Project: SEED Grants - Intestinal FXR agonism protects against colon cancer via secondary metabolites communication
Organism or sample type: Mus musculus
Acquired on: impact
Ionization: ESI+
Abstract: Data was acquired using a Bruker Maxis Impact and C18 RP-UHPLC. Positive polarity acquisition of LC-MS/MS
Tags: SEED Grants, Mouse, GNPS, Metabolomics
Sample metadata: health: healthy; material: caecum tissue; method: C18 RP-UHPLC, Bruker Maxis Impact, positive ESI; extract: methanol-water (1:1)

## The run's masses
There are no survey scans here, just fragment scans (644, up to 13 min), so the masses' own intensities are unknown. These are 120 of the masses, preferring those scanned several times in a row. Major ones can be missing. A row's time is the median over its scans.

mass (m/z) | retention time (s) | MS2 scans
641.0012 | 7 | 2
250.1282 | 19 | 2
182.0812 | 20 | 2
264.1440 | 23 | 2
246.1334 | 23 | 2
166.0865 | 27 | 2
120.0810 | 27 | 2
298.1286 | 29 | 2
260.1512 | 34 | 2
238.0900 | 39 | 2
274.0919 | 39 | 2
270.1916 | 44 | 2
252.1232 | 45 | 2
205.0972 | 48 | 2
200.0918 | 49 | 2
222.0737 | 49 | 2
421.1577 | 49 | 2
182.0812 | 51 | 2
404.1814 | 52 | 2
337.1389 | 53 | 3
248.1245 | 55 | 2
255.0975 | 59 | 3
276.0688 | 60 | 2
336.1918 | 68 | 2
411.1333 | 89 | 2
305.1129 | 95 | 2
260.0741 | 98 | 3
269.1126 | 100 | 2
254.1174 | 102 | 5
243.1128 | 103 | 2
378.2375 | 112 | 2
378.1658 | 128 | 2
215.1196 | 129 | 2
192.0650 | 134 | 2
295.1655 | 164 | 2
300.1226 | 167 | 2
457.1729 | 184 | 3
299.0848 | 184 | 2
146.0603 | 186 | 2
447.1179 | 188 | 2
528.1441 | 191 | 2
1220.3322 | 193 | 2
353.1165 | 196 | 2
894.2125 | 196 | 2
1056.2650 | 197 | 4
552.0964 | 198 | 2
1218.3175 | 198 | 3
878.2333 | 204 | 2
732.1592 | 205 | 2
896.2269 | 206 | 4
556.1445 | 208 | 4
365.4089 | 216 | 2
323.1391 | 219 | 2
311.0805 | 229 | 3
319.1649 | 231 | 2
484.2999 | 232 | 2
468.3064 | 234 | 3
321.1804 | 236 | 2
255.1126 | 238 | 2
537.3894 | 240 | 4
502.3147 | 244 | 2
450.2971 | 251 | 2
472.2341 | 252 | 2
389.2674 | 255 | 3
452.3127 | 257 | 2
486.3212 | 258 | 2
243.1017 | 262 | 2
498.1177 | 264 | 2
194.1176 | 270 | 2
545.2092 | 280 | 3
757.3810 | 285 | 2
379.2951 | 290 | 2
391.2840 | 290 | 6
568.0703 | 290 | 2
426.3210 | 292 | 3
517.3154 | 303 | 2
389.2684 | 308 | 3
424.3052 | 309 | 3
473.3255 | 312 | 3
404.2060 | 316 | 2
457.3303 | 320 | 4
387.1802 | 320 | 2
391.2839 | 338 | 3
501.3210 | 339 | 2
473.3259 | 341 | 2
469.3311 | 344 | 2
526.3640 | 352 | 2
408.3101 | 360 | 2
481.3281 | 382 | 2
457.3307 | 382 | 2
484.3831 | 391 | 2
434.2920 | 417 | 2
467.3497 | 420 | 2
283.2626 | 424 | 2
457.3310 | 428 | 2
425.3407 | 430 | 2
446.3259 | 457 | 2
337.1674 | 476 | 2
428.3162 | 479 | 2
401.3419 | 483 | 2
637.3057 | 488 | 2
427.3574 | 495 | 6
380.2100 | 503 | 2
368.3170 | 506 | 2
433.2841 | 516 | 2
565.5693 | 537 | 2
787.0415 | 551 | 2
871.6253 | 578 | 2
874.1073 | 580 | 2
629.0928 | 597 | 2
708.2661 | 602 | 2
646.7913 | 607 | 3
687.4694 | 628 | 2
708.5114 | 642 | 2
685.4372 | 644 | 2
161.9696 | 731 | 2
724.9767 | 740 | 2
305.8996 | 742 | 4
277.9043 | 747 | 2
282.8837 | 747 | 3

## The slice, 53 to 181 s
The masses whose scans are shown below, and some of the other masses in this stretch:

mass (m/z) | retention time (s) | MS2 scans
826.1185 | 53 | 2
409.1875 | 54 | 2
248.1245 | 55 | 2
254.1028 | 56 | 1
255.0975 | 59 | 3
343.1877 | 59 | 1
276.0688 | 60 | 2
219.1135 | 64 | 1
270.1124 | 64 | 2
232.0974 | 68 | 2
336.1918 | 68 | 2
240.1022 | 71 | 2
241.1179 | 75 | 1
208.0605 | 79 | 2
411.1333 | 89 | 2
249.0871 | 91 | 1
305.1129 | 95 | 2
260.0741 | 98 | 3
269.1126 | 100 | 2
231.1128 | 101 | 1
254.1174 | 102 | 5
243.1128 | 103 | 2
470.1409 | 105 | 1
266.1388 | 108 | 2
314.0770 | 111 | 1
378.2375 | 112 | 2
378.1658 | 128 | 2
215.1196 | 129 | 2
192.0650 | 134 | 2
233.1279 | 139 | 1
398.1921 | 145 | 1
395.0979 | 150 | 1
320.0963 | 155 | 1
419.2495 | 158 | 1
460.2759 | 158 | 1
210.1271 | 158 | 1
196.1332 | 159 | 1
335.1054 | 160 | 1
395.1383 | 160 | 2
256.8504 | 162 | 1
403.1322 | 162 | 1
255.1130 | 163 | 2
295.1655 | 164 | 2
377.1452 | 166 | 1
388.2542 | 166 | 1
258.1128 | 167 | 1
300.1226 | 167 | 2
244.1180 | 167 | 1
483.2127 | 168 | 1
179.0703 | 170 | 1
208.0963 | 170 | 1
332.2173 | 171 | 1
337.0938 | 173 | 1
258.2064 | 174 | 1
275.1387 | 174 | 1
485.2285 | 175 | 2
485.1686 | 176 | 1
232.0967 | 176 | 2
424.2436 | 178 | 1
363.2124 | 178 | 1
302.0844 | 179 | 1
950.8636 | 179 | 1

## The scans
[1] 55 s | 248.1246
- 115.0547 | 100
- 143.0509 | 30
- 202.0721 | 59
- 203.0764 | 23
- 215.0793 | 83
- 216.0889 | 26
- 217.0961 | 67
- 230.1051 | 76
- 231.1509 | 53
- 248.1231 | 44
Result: Unknown.

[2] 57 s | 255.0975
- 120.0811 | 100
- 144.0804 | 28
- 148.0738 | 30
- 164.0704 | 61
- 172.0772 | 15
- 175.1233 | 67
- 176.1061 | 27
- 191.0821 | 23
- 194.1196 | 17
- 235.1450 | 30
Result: The ion is C11H15N2O5+. A better scan would help confirm this.

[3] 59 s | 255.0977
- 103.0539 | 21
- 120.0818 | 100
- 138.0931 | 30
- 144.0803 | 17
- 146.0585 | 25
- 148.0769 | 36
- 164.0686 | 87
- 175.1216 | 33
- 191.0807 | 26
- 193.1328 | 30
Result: Best ion formula, uncertain: C11H15N2O5+. This ion alone may not settle the call.
Peaks:
m/z 148.0769 C9H10NO+
m/z 144.0803 C10H10N+
m/z 120.0818 C8H10N+
m/z 103.0539 C8H7+

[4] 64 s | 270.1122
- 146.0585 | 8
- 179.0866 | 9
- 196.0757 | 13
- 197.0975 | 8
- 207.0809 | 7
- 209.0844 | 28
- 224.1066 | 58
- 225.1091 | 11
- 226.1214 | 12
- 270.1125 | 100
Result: C16H16NO3+; most likely C16H15NO3 as [M+H]+. No structure assigned.
Peaks:
m/z 270.1125 C16H16NO3+ precursor
m/z 224.1066 C15H14NO+
m/z 209.0844 C14H11NO+•
m/z 207.0809 C15H11O+
m/z 197.0975 C14H13O+
m/z 196.0757 C13H10NO+
m/z 179.0866 C14H11+

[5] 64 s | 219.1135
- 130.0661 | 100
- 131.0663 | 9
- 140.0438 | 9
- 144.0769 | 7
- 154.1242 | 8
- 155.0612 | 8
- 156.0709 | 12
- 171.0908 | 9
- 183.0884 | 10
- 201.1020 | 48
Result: Best ion formula, uncertain: C12H15N2O2+.
Peaks:
m/z 201.1020 C12H13N2O+
m/z 155.0612 C10H7N2+
m/z 130.0661 C9H8N+

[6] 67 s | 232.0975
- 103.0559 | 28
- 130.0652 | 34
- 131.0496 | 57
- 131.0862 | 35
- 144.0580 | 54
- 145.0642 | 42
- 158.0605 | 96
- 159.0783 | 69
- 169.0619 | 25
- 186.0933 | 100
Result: Best ion formula, uncertain: C13H14NO3+. A better scan would help confirm this.
Peaks:
m/z 158.0605 C10H8NO+
m/z 145.0642 C10H9O+
m/z 144.0580 C10H8O+•
m/z 131.0862 C10H11+
m/z 131.0496 C9H7O+
m/z 130.0652 C9H8N+

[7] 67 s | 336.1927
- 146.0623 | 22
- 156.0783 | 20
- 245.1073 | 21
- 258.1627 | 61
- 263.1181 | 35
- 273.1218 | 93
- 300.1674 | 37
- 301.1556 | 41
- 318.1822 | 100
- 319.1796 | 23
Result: Neutral losses: H2O to 318.1822, H2O + NH3 to 301.1556.

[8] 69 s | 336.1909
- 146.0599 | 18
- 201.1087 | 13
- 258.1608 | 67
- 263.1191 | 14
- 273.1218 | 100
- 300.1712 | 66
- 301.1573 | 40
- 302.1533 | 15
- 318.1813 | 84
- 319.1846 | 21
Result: Best ion formula, uncertain: C17H26N3O4+.

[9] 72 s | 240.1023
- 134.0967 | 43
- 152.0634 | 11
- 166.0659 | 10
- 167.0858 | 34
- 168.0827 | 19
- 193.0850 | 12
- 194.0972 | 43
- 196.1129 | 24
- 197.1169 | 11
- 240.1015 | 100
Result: Best ion formula, uncertain: C15H14NO2+.

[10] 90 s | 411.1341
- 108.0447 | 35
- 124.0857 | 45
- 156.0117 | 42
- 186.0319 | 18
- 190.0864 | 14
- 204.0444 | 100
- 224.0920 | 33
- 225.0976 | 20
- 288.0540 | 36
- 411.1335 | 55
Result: C17H23N4O6S+; most likely C17H22N4O6S as [M+H]+. No structure assigned.
Structure candidates for C17H22N4O6S [M+H]+, most likely first:
Cc1cc(C)nc(NS(=O)(=O)c2ccc(NC3OCC(O)C(O)C3O)cc2)n1 (in silico) (0.16)
Cc1cc(C)nc(NS(=O)(=O)c2ccc(NC3OC(CO)C(O)C3O)cc2)n1 (in silico) (0.04)
something else (0.80)
Peaks:
m/z 411.1335 C17H23N4O6S+ precursor
m/z 288.0540 C11H14NO6S+
m/z 225.0976 C9H13N4O3+
m/z 224.0920 C11H14NO4+
m/z 190.0864 C11H12NO2+
m/z 156.0117 C6H6NO2S+
m/z 108.0447 C6H6NO+

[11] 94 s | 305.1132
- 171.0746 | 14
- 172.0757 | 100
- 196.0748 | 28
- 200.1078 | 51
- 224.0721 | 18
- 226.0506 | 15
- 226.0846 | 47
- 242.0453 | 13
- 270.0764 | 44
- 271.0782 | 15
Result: Neutral losses: H2O + NH3 to 270.0764. Tentative formulas, best first: C15H17N2O5+ 0.71. The first would be C15H16N2O5 as [M+H]+. Under C15H17N2O5+: assigned product ions: 270.0764 C15H12NO4+, 242.0453 C13H8NO4+, 226.0506 C13H8NO3+, 224.0721 C14H10NO2+, 200.1078 C13H14NO+, 172.0757 C11H10NO+.

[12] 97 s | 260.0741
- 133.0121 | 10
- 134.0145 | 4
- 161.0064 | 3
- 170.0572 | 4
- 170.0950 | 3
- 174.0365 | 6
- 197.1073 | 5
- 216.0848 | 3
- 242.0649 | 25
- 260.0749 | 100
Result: Tentatively O=C(O)c1nc(CC2CC2)sc1-c1ccccc1 (C14H13NO2S, [M+H]+). A better scan would help confirm this.
Structure candidates for C14H13NO2S [M+H]+, most likely first:
O=C(O)c1nc(CC2CC2)sc1-c1ccccc1 (0.53)
O=C(O)c1sc(CC2CC2)nc1-c1ccccc1 (0.07)
CC1CC1c1nc(-c2ccccc2)c(C(=O)O)s1 (0.06)
something else (0.34)
Peaks:
m/z 260.0749 C14H14NO2S+ precursor
m/z 242.0649 C14H12NOS+
m/z 216.0848 C13H14NS+
m/z 174.0365 C10H8NS+
m/z 161.0064 C9H5OS+

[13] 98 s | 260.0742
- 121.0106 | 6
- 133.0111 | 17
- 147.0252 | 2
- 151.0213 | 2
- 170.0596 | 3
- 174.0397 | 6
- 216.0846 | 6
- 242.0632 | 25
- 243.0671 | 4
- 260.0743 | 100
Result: Tentatively O=C(O)c1nc(CC2CC2)sc1-c1ccccc1 (C14H13NO2S, [M+H]+).
Structure candidates for C14H13NO2S [M+H]+, most likely first:
O=C(O)c1nc(CC2CC2)sc1-c1ccccc1 (0.56)
O=C(O)c1sc(CC2CC2)nc1-c1ccccc1 (0.08)
CC1CC1c1nc(-c2ccccc2)c(C(=O)O)s1 (0.07)
something else (0.29)
Peaks:
m/z 260.0743 C14H14NO2S+ precursor
m/z 242.0632 C14H12NOS+
m/z 216.0846 C13H14NS+
m/z 170.0596 C11H8NO+
m/z 151.0213 C8H7OS+
m/z 133.0111 C8H5S+
m/z 121.0106 C7H5S+

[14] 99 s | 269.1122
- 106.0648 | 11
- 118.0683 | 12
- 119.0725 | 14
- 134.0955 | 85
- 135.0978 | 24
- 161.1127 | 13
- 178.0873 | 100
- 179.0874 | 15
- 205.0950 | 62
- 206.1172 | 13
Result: The ion is C12H17N2O5+. A better scan would help confirm this.
Peaks:
m/z 178.0873 C10H12NO2+
m/z 119.0725 C8H9N+•
m/z 106.0648 C7H8N+

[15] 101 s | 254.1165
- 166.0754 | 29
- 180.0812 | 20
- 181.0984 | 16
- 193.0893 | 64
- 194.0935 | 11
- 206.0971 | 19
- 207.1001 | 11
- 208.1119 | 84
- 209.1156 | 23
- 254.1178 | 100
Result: Best ion formula, uncertain: C16H16NO2+. A better scan would help confirm this.
Peaks:
m/z 254.1178 C16H16NO2+ precursor
m/z 208.1119 C15H14N+
m/z 206.0971 C15H12N+
m/z 193.0893 C14H11N+•
m/z 180.0812 C13H10N+

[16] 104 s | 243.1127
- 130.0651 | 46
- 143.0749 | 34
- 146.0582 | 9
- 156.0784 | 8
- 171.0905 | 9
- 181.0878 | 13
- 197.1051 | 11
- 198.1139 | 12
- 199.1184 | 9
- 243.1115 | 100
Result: By mass alone: 130.0651 C9H8N+.

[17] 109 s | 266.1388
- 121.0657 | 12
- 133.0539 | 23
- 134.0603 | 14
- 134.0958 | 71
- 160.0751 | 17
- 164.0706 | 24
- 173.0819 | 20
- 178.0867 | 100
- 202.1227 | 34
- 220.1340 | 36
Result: The ion is C14H20NO4+.
Peaks:
m/z 220.1340 C13H18NO2+
m/z 202.1227 C13H16NO+
m/z 178.0867 C10H12NO2+
m/z 173.0819 C8H13O4+
m/z 164.0706 C9H10NO2+
m/z 160.0751 C10H10NO+
m/z 134.0958 C9H12N+
m/z 134.0603 C8H8NO+
m/z 121.0657 C8H9O+

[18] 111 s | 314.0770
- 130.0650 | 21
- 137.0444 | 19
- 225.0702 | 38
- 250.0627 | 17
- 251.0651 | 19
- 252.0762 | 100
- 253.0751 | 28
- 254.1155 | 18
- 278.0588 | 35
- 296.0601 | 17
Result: C15H12N3O5+; most likely C15H11N3O5 as [M+H]+. No structure assigned.

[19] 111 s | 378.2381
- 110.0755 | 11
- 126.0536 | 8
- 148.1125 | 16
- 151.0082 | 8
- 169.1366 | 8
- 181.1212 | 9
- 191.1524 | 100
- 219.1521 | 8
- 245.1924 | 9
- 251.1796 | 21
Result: By mass alone: 148.1125 C10H14N+.

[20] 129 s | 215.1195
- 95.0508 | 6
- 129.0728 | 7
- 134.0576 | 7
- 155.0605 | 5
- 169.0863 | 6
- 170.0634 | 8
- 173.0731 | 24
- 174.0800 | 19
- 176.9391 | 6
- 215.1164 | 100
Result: Neutral losses: C3H6 to 173.0731.

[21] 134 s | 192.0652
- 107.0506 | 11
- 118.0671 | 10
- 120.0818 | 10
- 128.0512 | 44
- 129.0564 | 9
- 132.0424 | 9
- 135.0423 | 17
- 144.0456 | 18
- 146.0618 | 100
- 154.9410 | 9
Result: The ion is C10H10NO3+. A better scan would help confirm this.

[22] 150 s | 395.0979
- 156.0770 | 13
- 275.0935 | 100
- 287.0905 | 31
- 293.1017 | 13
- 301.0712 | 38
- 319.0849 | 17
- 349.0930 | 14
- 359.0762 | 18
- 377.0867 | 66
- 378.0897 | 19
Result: Neutral losses: CH2O2 to 349.0930. By mass alone: 156.0770 C6H10N3O2+. Tentative formulas, best first: C11H19N6O8S+ 0.29.

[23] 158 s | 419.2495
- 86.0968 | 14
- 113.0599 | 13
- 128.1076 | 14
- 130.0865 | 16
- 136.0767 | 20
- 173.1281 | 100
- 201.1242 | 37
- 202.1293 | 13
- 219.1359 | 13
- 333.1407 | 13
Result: By mass alone: 136.0767 C8H10NO+, 130.0865 C6H12NO2+, 128.1076 C7H14NO+, 113.0599 C6H9O2+, 86.0968 C5H12N+.

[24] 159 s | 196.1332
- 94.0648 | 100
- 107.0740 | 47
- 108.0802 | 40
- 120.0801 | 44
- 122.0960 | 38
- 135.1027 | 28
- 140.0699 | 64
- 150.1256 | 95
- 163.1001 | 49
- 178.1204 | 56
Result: The ion is C11H18NO2+. A better scan would help confirm this.
Peaks:
m/z 163.1001 C10H13NO+•
m/z 140.0699 C7H10NO2+
m/z 122.0960 C8H12N+
m/z 120.0801 C8H10N+
m/z 108.0802 C7H10N+
m/z 107.0740 C7H9N+•
m/z 94.0648 C6H8N+

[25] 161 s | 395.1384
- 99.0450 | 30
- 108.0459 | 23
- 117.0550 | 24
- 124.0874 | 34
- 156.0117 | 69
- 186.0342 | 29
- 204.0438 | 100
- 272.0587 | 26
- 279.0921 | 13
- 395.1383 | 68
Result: C17H23N4O5S+; most likely C17H22N4O5S as [M+H]+. No structure assigned.
Structure candidates for C17H22N4O5S [M+H]+, most likely first:
Cc1cc(C)nc(NS(=O)(=O)c2ccc(NC3CC(O)C(CO)O3)cc2)n1 (in silico) (0.17)
something else (0.83)
Peaks:
m/z 395.1383 C17H23N4O5S+ precursor
m/z 279.0921 C12H15N4O2S+
m/z 272.0587 C11H14NO5S+
m/z 204.0438 C6H10N3O3S+
m/z 156.0117 C6H6NO2S+
m/z 124.0874 C6H10N3+
m/z 117.0550 C5H9O3+
m/z 99.0450 C5H7O2+

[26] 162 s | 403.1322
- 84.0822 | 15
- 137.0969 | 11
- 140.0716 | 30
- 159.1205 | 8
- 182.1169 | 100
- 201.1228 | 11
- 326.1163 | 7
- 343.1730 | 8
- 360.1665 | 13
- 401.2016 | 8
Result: By mass alone: 140.0716 C7H10NO2+, 137.0969 C9H13O+.

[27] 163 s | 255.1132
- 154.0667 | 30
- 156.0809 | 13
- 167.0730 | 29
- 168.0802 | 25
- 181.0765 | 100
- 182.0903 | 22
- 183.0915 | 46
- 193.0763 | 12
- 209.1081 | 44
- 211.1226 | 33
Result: C15H15N2O2+; most likely C15H14N2O2 as [M+H]+. No structure assigned.
Peaks:
m/z 211.1226 C14H15N2+
m/z 209.1081 C14H13N2+
m/z 193.0763 C13H9N2+
m/z 183.0915 C12H11N2+
m/z 181.0765 C12H9N2+
m/z 168.0802 C12H10N+
m/z 167.0730 C12H9N+•
m/z 156.0809 C11H10N+

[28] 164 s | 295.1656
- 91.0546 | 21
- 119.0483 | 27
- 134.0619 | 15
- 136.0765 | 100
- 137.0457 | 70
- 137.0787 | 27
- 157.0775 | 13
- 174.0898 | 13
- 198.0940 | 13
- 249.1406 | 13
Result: Best ion formula, uncertain: C15H23N2O4+.

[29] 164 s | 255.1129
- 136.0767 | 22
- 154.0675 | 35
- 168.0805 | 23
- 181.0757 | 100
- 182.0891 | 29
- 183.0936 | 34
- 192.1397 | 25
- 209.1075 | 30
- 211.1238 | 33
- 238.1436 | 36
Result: The ion is C15H15N2O2+.
Peaks:
m/z 211.1238 C14H15N2+
m/z 209.1075 C14H13N2+
m/z 181.0757 C12H9N2+
m/z 168.0805 C12H10N+
m/z 136.0767 C8H10NO+

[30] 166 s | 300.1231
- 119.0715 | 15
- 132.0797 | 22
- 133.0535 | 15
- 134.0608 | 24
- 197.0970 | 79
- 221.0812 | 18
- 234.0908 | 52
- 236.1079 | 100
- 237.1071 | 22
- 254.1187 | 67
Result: C17H18NO4+; most likely C17H17NO4 as [M+H]+. No structure assigned.
Peaks:
m/z 254.1187 C16H16NO2+
m/z 236.1079 C16H14NO+
m/z 234.0908 C16H12NO+
m/z 221.0812 C12H13O4+
m/z 197.0970 C14H13O+
m/z 134.0608 C8H8NO+
m/z 119.0715 C5H11O3+

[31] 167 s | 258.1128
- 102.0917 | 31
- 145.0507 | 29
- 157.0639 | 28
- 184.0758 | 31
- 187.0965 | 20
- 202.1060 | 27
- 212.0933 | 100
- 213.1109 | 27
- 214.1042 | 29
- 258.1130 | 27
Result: By mass alone: 102.0917 C5H12NO+.

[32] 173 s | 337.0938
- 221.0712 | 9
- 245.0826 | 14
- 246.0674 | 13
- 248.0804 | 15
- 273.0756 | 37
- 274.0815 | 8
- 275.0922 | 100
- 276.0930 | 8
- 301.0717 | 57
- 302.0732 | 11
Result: Best ion formula, uncertain: C17H13N4O4+.
Structure candidates for C17H12N4O4 [M+H]+, most likely first:
O=C(O)c1ccc(C(=O)O)c(Nc2nccc(-c3cccnc3)n2)c1 (in silico) (0.06)
CCc1c(C(=O)O)cc(C#N)c(Nc2ccccc2[N+](=O)[O-])c1C#N (in silico) (0.04)
something else (0.90)
Peaks:
m/z 301.0717 C17H9N4O2+
m/z 275.0922 C16H11N4O+
m/z 273.0756 C13H11N3O4+•
m/z 246.0674 C15H8N3O+
m/z 245.0826 C15H9N4+
m/z 221.0712 C14H9N2O+

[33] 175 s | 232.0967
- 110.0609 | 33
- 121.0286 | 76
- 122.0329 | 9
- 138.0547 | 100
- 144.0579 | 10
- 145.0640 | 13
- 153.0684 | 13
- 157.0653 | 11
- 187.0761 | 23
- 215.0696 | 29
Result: The ion is C13H14NO3+.
Peaks:
m/z 187.0761 C12H11O2+
m/z 157.0653 C11H9O+
m/z 144.0579 C10H8O+•
m/z 138.0547 C7H8NO2+
m/z 121.0286 C7H5O2+
m/z 110.0609 C6H8NO+

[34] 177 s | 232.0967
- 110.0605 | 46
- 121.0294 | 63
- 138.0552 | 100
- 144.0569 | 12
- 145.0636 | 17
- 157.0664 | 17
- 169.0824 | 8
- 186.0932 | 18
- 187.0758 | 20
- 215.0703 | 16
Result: C13H14NO3+; most likely C13H13NO3 as [M+H]+. No structure assigned.
Structure candidates for C13H13NO3 [M+H]+, most likely first:
O=C1NCCC=C1CC(=O)c1ccc(O)cc1 (0.33)
O=C1OC(c2ccc(O)cc2)C2=C1NCCC2 (0.03)
something else (0.64)
Peaks:
m/z 215.0703 C13H11O3+
m/z 187.0758 C12H11O2+
m/z 144.0569 C10H8O+•
m/z 138.0552 C7H8NO2+
m/z 121.0294 C7H5O2+
m/z 110.0605 C6H8NO+

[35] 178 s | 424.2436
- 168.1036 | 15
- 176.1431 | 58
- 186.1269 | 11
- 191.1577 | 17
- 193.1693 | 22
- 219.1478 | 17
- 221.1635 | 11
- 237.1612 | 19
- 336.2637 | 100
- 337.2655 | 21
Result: Tentative formulas, best first: C21H34N3O6+ 0.10.

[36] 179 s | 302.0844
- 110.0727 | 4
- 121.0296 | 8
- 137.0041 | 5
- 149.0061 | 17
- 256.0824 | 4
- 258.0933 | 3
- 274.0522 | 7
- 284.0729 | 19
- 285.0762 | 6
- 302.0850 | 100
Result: No confident match or formula.

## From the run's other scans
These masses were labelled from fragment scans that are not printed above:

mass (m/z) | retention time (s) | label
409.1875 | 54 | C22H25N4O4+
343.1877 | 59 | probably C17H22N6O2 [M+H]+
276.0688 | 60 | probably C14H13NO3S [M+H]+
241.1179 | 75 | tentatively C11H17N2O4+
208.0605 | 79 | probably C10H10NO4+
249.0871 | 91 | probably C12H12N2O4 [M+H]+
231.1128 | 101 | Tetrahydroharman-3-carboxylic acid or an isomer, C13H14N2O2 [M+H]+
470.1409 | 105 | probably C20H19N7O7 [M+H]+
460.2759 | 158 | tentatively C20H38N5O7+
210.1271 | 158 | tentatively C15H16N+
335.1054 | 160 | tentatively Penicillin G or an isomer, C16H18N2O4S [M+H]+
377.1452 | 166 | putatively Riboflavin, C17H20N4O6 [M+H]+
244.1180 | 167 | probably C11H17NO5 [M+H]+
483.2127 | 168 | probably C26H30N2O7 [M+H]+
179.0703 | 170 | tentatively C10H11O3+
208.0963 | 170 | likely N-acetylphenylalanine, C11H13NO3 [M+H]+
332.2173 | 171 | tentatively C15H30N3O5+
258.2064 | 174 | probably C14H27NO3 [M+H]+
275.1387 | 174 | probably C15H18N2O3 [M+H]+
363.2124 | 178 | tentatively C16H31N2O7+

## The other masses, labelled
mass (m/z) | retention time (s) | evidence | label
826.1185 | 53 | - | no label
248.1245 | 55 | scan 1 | no label
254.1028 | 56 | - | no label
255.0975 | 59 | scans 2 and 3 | probably C11H15N2O5+
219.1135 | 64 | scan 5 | tentatively C12H15N2O2+
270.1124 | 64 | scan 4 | probably C16H15NO3 [M+H]+
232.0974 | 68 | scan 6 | tentatively C13H14NO3+
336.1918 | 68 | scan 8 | tentatively C17H26N3O4+
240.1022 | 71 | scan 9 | tentatively C15H14NO2+
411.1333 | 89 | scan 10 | probably C17H22N4O6S [M+H]+
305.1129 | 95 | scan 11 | no label
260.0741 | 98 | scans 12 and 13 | tentatively O=C(O)c1nc(CC2CC2)sc1-c1ccccc1, C14H13NO2S [M+H]+
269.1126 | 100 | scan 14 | probably C12H17N2O5+
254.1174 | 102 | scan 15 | tentatively C16H16NO2+
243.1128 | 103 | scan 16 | no label
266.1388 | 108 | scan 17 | C14H20NO4+
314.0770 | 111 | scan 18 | probably C15H11N3O5 [M+H]+
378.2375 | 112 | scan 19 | no label
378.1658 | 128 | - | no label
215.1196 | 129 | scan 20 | no label
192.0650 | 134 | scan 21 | probably C10H10NO3+
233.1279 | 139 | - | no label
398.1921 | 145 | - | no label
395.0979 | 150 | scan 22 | no label
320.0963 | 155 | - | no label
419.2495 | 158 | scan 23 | no label
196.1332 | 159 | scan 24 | probably C11H18NO2+
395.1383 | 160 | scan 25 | probably C17H22N4O5S [M+H]+
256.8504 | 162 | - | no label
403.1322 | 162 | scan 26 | no label
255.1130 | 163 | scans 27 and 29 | probably C15H14N2O2 [M+H]+
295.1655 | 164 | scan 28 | tentatively C15H23N2O4+
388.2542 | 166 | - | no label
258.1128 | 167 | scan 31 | no label
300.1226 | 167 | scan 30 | probably C17H17NO4 [M+H]+
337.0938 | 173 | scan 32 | tentatively C17H13N4O4+
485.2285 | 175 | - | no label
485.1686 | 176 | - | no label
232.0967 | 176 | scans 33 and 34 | probably C13H13NO3 [M+H]+
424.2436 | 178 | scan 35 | no label
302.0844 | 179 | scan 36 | no label
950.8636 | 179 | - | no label